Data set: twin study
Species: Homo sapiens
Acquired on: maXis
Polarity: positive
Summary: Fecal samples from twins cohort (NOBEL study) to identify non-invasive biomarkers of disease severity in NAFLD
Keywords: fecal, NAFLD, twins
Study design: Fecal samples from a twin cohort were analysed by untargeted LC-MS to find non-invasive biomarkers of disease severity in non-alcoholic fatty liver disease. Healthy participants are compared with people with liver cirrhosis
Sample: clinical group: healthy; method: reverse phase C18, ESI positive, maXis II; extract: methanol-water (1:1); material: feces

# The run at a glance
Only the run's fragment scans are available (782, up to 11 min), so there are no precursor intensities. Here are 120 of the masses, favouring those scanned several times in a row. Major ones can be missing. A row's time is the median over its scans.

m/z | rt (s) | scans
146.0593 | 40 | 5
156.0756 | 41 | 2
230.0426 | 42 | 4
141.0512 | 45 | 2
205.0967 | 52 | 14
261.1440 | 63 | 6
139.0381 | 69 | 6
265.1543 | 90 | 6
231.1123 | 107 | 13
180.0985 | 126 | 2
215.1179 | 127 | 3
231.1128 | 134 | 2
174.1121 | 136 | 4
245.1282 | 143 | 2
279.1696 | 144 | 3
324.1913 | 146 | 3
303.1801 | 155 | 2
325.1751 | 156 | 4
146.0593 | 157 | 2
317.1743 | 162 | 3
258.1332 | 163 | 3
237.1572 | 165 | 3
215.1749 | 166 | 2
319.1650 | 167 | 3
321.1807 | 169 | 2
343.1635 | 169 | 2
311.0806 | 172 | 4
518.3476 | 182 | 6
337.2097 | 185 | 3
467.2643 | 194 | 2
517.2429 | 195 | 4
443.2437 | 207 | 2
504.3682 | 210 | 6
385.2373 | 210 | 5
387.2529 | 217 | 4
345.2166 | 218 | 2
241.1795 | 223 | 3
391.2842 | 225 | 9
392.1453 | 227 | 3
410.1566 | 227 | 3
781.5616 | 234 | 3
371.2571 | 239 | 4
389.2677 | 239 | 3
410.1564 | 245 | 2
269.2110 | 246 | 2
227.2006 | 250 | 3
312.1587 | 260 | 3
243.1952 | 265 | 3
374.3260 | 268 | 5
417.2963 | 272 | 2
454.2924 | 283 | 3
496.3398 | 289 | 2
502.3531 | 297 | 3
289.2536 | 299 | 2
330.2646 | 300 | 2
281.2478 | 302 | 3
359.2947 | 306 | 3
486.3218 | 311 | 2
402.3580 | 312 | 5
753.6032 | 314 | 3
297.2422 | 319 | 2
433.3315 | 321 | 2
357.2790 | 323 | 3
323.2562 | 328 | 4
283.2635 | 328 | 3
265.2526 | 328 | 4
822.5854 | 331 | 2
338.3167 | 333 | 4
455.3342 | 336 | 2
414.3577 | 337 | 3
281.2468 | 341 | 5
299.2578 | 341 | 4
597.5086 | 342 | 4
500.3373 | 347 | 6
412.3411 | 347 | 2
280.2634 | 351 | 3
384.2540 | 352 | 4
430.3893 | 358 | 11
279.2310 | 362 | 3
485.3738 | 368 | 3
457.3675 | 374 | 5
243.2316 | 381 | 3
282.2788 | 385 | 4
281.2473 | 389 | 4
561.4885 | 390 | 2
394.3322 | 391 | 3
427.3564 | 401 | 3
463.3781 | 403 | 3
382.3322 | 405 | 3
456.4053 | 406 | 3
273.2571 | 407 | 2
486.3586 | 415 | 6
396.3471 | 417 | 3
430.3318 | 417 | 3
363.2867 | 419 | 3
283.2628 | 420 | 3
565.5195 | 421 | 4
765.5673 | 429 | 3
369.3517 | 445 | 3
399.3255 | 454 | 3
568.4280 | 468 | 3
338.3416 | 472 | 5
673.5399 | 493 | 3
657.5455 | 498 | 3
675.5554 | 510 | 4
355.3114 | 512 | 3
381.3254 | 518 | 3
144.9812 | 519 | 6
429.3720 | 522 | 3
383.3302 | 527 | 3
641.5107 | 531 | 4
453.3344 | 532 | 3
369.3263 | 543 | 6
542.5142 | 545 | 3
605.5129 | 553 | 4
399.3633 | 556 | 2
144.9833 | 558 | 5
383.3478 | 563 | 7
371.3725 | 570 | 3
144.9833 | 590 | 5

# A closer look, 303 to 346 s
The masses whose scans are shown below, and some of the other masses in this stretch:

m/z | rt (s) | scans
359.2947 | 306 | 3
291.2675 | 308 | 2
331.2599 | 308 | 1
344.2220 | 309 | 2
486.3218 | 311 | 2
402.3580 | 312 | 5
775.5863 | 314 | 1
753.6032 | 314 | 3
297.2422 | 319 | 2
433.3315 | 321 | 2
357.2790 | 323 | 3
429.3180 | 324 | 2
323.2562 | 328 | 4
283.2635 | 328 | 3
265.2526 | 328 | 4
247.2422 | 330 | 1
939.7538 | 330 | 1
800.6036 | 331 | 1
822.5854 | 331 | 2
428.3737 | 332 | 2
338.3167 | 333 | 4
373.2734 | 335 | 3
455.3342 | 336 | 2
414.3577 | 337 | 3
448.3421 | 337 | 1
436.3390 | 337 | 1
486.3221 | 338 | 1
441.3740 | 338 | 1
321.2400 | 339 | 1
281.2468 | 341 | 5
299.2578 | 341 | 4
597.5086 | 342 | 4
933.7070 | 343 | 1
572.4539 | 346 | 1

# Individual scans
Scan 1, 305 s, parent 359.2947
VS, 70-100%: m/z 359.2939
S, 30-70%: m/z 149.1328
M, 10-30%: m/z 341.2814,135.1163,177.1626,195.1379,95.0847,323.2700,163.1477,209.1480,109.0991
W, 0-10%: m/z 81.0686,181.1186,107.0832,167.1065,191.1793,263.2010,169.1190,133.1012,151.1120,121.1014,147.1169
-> Likely formula C24H38O2 ([M+H]+, ion C24H39O2+). Estimated probability 0.76. Class: Steroids and steroid derivatives.
Fragment ions:
- m/z 81.0686 C6H9+
- m/z 95.0847 C7H11+
- m/z 121.1014 C9H13+
- m/z 133.1012 C10H13+
- m/z 135.1163 C10H15+
- m/z 147.1169 C11H15+
- m/z 149.1328 C11H17+
- m/z 151.1120 C10H15O+
- m/z 163.1477 C12H19+
- m/z 167.1065 C10H15O2+
- m/z 177.1626 C13H21+
- m/z 191.1793 C14H23+
- m/z 195.1379 C12H19O2+
- m/z 341.2814 C24H37O+ loss of H2O
- m/z 359.2939 precursor
Chance of each structure:
- 5beta-Chol-2-en-24-oic Acid, CC(CCC(=O)O)C1CCC2C3CCC4CC=CCC4(C)C3CCC12C as [M+H]+ 0.09
- Lithocholic acid, CC(CCC(=O)O)C1CCC2C3CCC4CC(O)CCC4(C)C3CCC12C as [M+H-H2O]+ 0.06
- something else 0.85

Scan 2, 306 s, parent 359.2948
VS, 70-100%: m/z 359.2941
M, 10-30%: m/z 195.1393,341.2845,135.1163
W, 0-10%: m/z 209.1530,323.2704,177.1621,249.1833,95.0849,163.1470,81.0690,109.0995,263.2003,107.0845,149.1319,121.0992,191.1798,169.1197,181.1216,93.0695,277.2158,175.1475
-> [M+H-H2O]+ of C24H40O3; best candidate, uncertain: Lithocholic acid, CC(CCC(=O)O)C1CCC2C3CCC4CC(O)CCC4(C)C3CCC12C. Estimated probability 0.52. Class: Steroids and steroid derivatives.
Fragment ions:
- m/z 81.0690 C6H9+
- m/z 93.0695 C7H9+
- m/z 95.0849 C7H11+
- m/z 107.0845 C8H11+
- m/z 135.1163 C10H15+
- m/z 149.1319 C11H17+
- m/z 163.1470 C12H19+
- m/z 175.1475 C13H19+
- m/z 177.1621 C13H21+
- m/z 181.1216 C11H17O2+
- m/z 209.1530 C13H21O2+
- m/z 249.1833 C16H25O2+
- m/z 263.2003 C17H27O2+ loss of C7H12
- m/z 277.2158 C18H29O2+ loss of C6H10
- m/z 359.2941 precursor
Chance of each structure for C24H40O3 [M+H-H2O]+:
- Lithocholic acid, CC(CCC(=O)O)C1CCC2C3CCC4CC(O)CCC4(C)C3CCC12C 0.52
- CC(CCC(=O)O)C1CCC2C3CCC4(O)CCCCC4(C)C3CCC12C 0.04
- CC(CCC(=O)O)C1CCC2C3CCC4CCCC(O)C4(C)C3CCC12C 0.04
- something else 0.40

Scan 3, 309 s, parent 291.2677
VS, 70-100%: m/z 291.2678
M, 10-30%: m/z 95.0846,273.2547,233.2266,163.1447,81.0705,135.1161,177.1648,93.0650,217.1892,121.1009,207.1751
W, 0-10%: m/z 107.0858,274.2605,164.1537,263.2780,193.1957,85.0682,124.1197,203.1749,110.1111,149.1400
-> Ion formula C20H35O+; adduct and structure open.

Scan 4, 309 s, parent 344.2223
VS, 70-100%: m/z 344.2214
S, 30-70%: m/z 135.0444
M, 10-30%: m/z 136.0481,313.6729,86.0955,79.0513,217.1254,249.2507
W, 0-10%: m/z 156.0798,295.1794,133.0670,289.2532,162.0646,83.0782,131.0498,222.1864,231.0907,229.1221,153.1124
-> Likely formula C21H29NO3 ([M+H]+, ion C21H30NO3+).

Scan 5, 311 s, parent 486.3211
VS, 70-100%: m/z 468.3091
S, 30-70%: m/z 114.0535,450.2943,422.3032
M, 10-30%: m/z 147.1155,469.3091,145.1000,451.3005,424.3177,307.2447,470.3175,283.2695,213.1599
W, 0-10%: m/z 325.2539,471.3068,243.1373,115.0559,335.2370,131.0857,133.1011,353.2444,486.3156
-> Ion formula C29H44NO5+; adduct and structure open. Estimated probability 0.95.
Fragment ions:
- m/z 114.0535 C5H8NO2+
- m/z 131.0857 C10H11+
- m/z 133.1011 C10H13+
- m/z 145.1000 C11H13+
- m/z 147.1155 C11H15+
- m/z 243.1373 C16H19O2+
- m/z 335.2370 C24H31O+
- m/z 422.3032 C28H40NO2+ loss of CH2O2 + H2O
- m/z 424.3177 C28H42NO2+ loss of CH2O3
- m/z 468.3091 C29H42NO4+ loss of H2O
- m/z 486.3156 precursor

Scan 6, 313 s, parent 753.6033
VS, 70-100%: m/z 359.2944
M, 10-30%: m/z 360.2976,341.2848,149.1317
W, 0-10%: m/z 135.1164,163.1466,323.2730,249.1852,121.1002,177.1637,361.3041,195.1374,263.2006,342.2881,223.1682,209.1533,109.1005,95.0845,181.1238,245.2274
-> Ion formula C48H81O6+; adduct and structure open. Estimated probability 1.00. Class: Steroids and steroid derivatives.
Fragment ions:
- m/z 121.1002 C9H13+
- m/z 135.1164 C10H15+
- m/z 149.1317 C11H17+
- m/z 163.1466 C12H19+
- m/z 177.1637 C13H21+
- m/z 195.1374 C12H19O2+
- m/z 223.1682 C14H23O2+
- m/z 263.2006 C17H27O2+
- m/z 323.2730 C24H35+
- m/z 359.2944 C24H39O2+

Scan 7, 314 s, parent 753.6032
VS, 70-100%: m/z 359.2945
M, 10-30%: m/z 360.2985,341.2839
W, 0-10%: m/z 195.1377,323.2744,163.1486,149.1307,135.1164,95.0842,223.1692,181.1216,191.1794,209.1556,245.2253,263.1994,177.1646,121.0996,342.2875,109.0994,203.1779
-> Ion formula C48H81O6+; adduct and structure open. Estimated probability 1.00. Class: Steroids and steroid derivatives.
Fragment ions:
- m/z 95.0842 C7H11+
- m/z 135.1164 C10H15+
- m/z 181.1216 C11H17O2+
- m/z 191.1794 C14H23+
- m/z 195.1377 C12H19O2+
- m/z 223.1692 C14H23O2+
- m/z 245.2253 C18H29+
- m/z 263.1994 C17H27O2+
- m/z 341.2839 C24H37O+
- m/z 359.2945 C24H39O2+

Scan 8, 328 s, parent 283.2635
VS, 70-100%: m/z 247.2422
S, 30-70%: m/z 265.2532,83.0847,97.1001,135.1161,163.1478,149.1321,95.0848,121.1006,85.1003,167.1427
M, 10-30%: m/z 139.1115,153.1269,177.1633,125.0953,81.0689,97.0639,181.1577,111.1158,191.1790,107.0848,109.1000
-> Ion formula C18H35O2+; adduct and structure open. Estimated probability 1.00.
Fragment ions:
- m/z 81.0689 C6H9+
- m/z 83.0847 C6H11+
- m/z 85.1003 C6H13+
- m/z 95.0848 C7H11+
- m/z 97.0639 C6H9O+
- m/z 97.1001 C7H13+
- m/z 107.0848 C8H11+
- m/z 109.1000 C8H13+
- m/z 111.1158 C8H15+
- m/z 121.1006 C9H13+
- m/z 125.0953 C8H13O+
- m/z 135.1161 C10H15+
- m/z 139.1115 C9H15O+
- m/z 149.1321 C11H17+
- m/z 153.1269 C10H17O+
- m/z 167.1427 C11H19O+
- m/z 181.1577 C12H21O+
- m/z 247.2422 C18H31+ loss of 2 H2O

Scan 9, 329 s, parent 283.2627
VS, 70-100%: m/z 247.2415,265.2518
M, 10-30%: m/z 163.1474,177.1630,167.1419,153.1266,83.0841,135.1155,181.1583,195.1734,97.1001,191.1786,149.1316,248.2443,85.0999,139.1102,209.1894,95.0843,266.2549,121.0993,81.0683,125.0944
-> Ion formula C18H35O2+; adduct and structure open. Estimated probability 1.00.
Fragment ions:
- m/z 85.0999 C6H13+
- m/z 95.0843 C7H11+
- m/z 97.1001 C7H13+
- m/z 135.1155 C10H15+
- m/z 149.1316 C11H17+
- m/z 153.1266 C10H17O+
- m/z 167.1419 C11H19O+
- m/z 181.1583 C12H21O+
- m/z 195.1734 C13H23O+ loss of C5H12O
- m/z 209.1894 C14H25O+ loss of C4H10O
- m/z 247.2415 C18H31+ loss of 2 H2O
- m/z 265.2518 C18H33O+ loss of H2O

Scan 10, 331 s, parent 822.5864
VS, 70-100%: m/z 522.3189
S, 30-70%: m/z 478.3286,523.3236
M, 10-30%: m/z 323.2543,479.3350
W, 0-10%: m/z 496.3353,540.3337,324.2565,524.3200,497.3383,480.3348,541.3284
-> Ion formula probably C50H80NO8+. Another ion of the same compound would help confirm this. Estimated probability 0.58.
Fragment ions:
- m/z 478.3286 C31H44NO3+
- m/z 522.3189 C32H44NO5+
- m/z 524.3200 C28H46NO8+

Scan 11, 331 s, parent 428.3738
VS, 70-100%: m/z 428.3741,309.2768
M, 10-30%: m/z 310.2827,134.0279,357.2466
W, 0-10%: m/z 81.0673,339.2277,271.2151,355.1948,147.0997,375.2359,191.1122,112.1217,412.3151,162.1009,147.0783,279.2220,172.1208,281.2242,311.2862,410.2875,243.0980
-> Ion formula probably C25H50NO4+. Estimated probability 0.80.
Fragment ions:
- m/z 309.2768 C20H37O2+
- m/z 428.3741 precursor

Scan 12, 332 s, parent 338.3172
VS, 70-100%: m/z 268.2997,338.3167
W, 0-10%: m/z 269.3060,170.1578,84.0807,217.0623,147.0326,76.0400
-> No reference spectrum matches. Tentative formulas, best first: C20H40N3O+ 0.20.

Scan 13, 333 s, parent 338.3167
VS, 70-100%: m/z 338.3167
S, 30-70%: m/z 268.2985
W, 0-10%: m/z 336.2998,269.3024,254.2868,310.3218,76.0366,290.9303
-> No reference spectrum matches. Tentative formulas, best first: C20H40N3O+ 0.21.

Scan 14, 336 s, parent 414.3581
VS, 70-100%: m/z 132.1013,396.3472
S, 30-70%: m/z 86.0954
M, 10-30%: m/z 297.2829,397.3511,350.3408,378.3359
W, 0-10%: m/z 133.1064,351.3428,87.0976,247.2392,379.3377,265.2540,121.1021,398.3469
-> Ion formula C24H48NO4+; adduct and structure open. Estimated probability 1.00. Class: Carboxylic acids and derivatives.
Fragment ions:
- m/z 86.0954 C5H12N+
- m/z 132.1013 C6H14NO2+
- m/z 350.3408 C23H44NO+ loss of CH2O2 + H2O
- m/z 378.3359 C24H44NO2+ loss of 2 H2O
- m/z 396.3472 C24H46NO3+ loss of H2O

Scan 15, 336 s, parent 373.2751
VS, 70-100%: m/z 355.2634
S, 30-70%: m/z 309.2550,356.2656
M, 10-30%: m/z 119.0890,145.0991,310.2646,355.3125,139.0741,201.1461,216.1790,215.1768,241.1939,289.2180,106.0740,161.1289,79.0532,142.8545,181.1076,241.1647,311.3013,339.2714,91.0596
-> Ion formula C24H37O3+; adduct and structure open. This scan alone may not settle the call.

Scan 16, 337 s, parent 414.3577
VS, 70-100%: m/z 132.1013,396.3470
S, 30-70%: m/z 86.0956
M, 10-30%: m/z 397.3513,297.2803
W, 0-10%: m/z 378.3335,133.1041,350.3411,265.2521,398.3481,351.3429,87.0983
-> Ion formula C24H48NO4+; adduct and structure open. Estimated probability 1.00. Class: Carboxylic acids and derivatives.
Fragment ions:
- m/z 86.0956 C5H12N+
- m/z 132.1013 C6H14NO2+
- m/z 265.2521 C18H33O+
- m/z 350.3411 C23H44NO+ loss of CH2O2 + H2O
- m/z 378.3335 C24H44NO2+ loss of 2 H2O
- m/z 396.3470 C24H46NO3+ loss of H2O

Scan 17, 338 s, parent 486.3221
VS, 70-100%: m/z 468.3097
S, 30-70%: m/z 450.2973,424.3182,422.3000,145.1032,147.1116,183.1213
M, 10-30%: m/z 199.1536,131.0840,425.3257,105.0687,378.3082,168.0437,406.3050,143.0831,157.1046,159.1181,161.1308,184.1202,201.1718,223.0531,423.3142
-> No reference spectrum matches. Formula: undetermined. Losses from the precursor: H2O to 468.3097. Fragments with one fitting formula: 147.1116 C6H15N2O2+, 105.0687 C8H9+.

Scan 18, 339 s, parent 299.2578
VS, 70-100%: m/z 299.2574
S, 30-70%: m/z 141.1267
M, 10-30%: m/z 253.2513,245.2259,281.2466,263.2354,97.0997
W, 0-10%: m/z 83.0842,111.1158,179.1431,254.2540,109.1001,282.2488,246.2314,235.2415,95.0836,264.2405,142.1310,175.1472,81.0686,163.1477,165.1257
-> Likely formula C18H34O3 ([M+H]+, ion C18H35O3+). Estimated probability 0.88. Class: Fatty Acyls.
Fragment ions:
- m/z 81.0686 C6H9+
- m/z 109.1001 C8H13+
- m/z 111.1158 C8H15+
- m/z 141.1267 C9H17O+
- m/z 163.1477 C12H19+
- m/z 235.2415 C17H31+ loss of CH2O2 + H2O
- m/z 245.2259 C18H29+ loss of 3 H2O
- m/z 253.2513 C17H33O+ loss of CH2O2
- m/z 263.2354 C18H31O+ loss of 2 H2O
- m/z 281.2466 C18H33O2+ loss of H2O
- m/z 299.2574 precursor
Chance of each structure for C18H34O3 [M+H]+:
- 10-Oxooctadecanoic acid, CCCCCCCCC(=O)CCCCCCCCC(=O)O 0.26
- FA 18:1+1O, CCCCCCCCC1OC1CCCCCCCC(=O)O 0.05
- something else 0.69

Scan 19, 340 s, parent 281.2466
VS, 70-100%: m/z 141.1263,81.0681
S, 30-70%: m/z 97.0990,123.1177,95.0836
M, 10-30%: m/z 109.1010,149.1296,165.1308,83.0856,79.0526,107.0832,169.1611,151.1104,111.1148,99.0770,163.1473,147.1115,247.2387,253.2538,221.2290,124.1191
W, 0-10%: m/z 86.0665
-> Appears at about the same time as scan 18, and the two masses fit one molecule, C18H34O3, as [M+H]+ there and [M+H-H2O]+ here. The ion is then C18H33O2+.

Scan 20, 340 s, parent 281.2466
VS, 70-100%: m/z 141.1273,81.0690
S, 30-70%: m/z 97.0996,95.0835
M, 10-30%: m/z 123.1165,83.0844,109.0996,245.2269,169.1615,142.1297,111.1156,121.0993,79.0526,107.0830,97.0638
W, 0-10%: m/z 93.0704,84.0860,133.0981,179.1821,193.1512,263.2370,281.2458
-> Elutes with scan 18, and together they fit one molecule, C18H34O3, as [M+H]+ there and [M+H-H2O]+ here. The ion is then C18H33O2+.
Fragment ions:
- m/z 81.0690 C6H9+
- m/z 83.0844 C6H11+
- m/z 93.0704 C7H9+
- m/z 97.0638 C6H9O+
- m/z 111.1156 C8H15+
- m/z 123.1165 C9H15+
- m/z 141.1273 C9H17O+
- m/z 263.2370 C18H31O+ loss of H2O
- m/z 281.2458 precursor

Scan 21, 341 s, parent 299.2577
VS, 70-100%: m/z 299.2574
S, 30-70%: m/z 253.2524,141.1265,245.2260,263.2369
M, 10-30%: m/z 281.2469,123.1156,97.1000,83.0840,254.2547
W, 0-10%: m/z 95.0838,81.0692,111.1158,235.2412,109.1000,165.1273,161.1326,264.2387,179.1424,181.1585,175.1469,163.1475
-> Ion formula C18H35O3+; adduct and structure open. Estimated probability 1.00. Class: Fatty Acyls.
Fragment ions:
- m/z 81.0692 C6H9+
- m/z 97.1000 C7H13+
- m/z 109.1000 C8H13+
- m/z 111.1158 C8H15+
- m/z 123.1156 C9H15+
- m/z 141.1265 C9H17O+
- m/z 161.1326 C12H17+
- m/z 163.1475 C12H19+
- m/z 181.1585 C12H21O+
- m/z 235.2412 C17H31+ loss of CH2O2 + H2O
- m/z 245.2260 C18H29+ loss of 3 H2O
- m/z 253.2524 C17H33O+ loss of CH2O2
- m/z 263.2369 C18H31O+ loss of 2 H2O
- m/z 281.2469 C18H33O2+ loss of H2O
- m/z 299.2574 precursor

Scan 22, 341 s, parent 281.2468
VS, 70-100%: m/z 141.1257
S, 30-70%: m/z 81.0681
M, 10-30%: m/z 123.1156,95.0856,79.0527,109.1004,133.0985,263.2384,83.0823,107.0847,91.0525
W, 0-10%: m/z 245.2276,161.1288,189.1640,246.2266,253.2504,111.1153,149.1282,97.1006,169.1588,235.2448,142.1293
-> Elutes with scan 18, and together they fit one molecule, C18H34O3, as [M+H]+ there and [M+H-H2O]+ here. So this ion is probably C18H33O2+.

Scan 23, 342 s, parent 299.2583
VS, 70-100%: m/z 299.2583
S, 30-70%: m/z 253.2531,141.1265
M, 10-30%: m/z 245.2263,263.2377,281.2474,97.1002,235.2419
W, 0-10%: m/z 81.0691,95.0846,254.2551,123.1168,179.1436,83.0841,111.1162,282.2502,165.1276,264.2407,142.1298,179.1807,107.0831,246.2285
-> Likely formula C18H34O3 ([M+H]+, ion C18H35O3+). Estimated probability 0.88. Class: Fatty Acyls.
Fragment ions:
- m/z 81.0691 C6H9+
- m/z 95.0846 C7H11+
- m/z 97.1002 C7H13+
- m/z 111.1162 C8H15+
- m/z 123.1168 C9H15+
- m/z 141.1265 C9H17O+
- m/z 235.2419 C17H31+ loss of CH2O2 + H2O
- m/z 245.2263 C18H29+ loss of 3 H2O
- m/z 281.2474 C18H33O2+ loss of H2O
- m/z 299.2583 precursor
Chance of each structure for C18H34O3 [M+H]+:
- 10-Oxooctadecanoic acid, CCCCCCCCC(=O)CCCCCCCCC(=O)O 0.26
- FA 18:1+1O, CCCCCCCCC1OC1CCCCCCCC(=O)O 0.05
- something else 0.69

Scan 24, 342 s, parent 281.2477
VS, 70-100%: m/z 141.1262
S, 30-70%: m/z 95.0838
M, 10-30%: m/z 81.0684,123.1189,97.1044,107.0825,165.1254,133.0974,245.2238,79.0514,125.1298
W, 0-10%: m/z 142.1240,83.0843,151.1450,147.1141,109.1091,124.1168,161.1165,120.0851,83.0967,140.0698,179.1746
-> Elutes with scan 18, and together they fit one molecule, C18H34O3, as [M+H]+ there and [M+H-H2O]+ here. So this ion is probably C18H33O2+.

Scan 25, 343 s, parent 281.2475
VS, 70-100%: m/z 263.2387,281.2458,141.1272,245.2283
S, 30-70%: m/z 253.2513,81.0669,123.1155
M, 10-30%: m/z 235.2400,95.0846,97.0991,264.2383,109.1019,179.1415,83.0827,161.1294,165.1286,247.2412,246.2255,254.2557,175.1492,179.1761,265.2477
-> Elutes with scan 18, and together they fit one molecule, C18H34O3, as [M+H]+ there and [M+H-H2O]+ here. That would make the ion C18H33O2+.

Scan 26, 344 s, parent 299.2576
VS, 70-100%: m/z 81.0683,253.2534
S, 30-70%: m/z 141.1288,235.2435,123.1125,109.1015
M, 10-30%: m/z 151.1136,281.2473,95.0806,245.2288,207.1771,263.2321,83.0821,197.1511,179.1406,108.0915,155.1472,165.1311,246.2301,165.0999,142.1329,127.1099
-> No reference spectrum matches. Formula: undetermined. Losses from the precursor: H2O to 281.2473.

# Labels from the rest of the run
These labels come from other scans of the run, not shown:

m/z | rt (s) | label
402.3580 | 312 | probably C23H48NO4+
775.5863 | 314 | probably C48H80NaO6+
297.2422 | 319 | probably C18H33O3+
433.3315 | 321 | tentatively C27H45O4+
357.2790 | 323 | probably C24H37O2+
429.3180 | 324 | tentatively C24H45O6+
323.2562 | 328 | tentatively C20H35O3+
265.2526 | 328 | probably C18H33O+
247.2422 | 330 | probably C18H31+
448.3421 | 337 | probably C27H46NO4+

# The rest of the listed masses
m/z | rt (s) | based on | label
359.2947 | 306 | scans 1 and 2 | tentatively Lithocholic acid, C24H40O3 [M+H-H2O]+
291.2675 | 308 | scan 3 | probably C20H35O+
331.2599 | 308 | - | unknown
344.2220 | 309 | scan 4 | probably C21H29NO3 [M+H]+
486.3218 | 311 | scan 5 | C29H44NO5+
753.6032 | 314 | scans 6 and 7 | C48H81O6+
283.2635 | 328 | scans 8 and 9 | C18H35O2+
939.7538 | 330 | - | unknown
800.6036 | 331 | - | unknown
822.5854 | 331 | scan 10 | tentatively C50H80NO8+
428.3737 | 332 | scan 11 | tentatively C25H50NO4+
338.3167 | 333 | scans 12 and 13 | unknown
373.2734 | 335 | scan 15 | probably C24H37O3+
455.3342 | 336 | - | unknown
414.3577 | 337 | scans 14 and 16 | C24H48NO4+
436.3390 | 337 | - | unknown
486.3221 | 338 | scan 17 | unknown
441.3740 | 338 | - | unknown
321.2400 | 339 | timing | probably [M+Na]+ of the molecule that gives 299.2578 (C18H34O3)
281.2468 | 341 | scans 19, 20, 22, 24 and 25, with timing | probably [M+H-H2O]+ of the molecule that gives 299.2578 (C18H34O3)
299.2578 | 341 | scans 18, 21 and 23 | probably C18H34O3 [M+H]+
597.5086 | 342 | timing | probably [2M+H]+ of the molecule that gives 299.2578 (C18H34O3)
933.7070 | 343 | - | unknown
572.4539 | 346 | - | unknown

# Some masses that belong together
- At 341 s, 4 masses probably come from one molecule, C18H34O3: 299.2578 [M+H]+, 321.2400 [M+Na]+, 281.2468 [M+H-H2O]+ and 597.5086 [2M+H]+.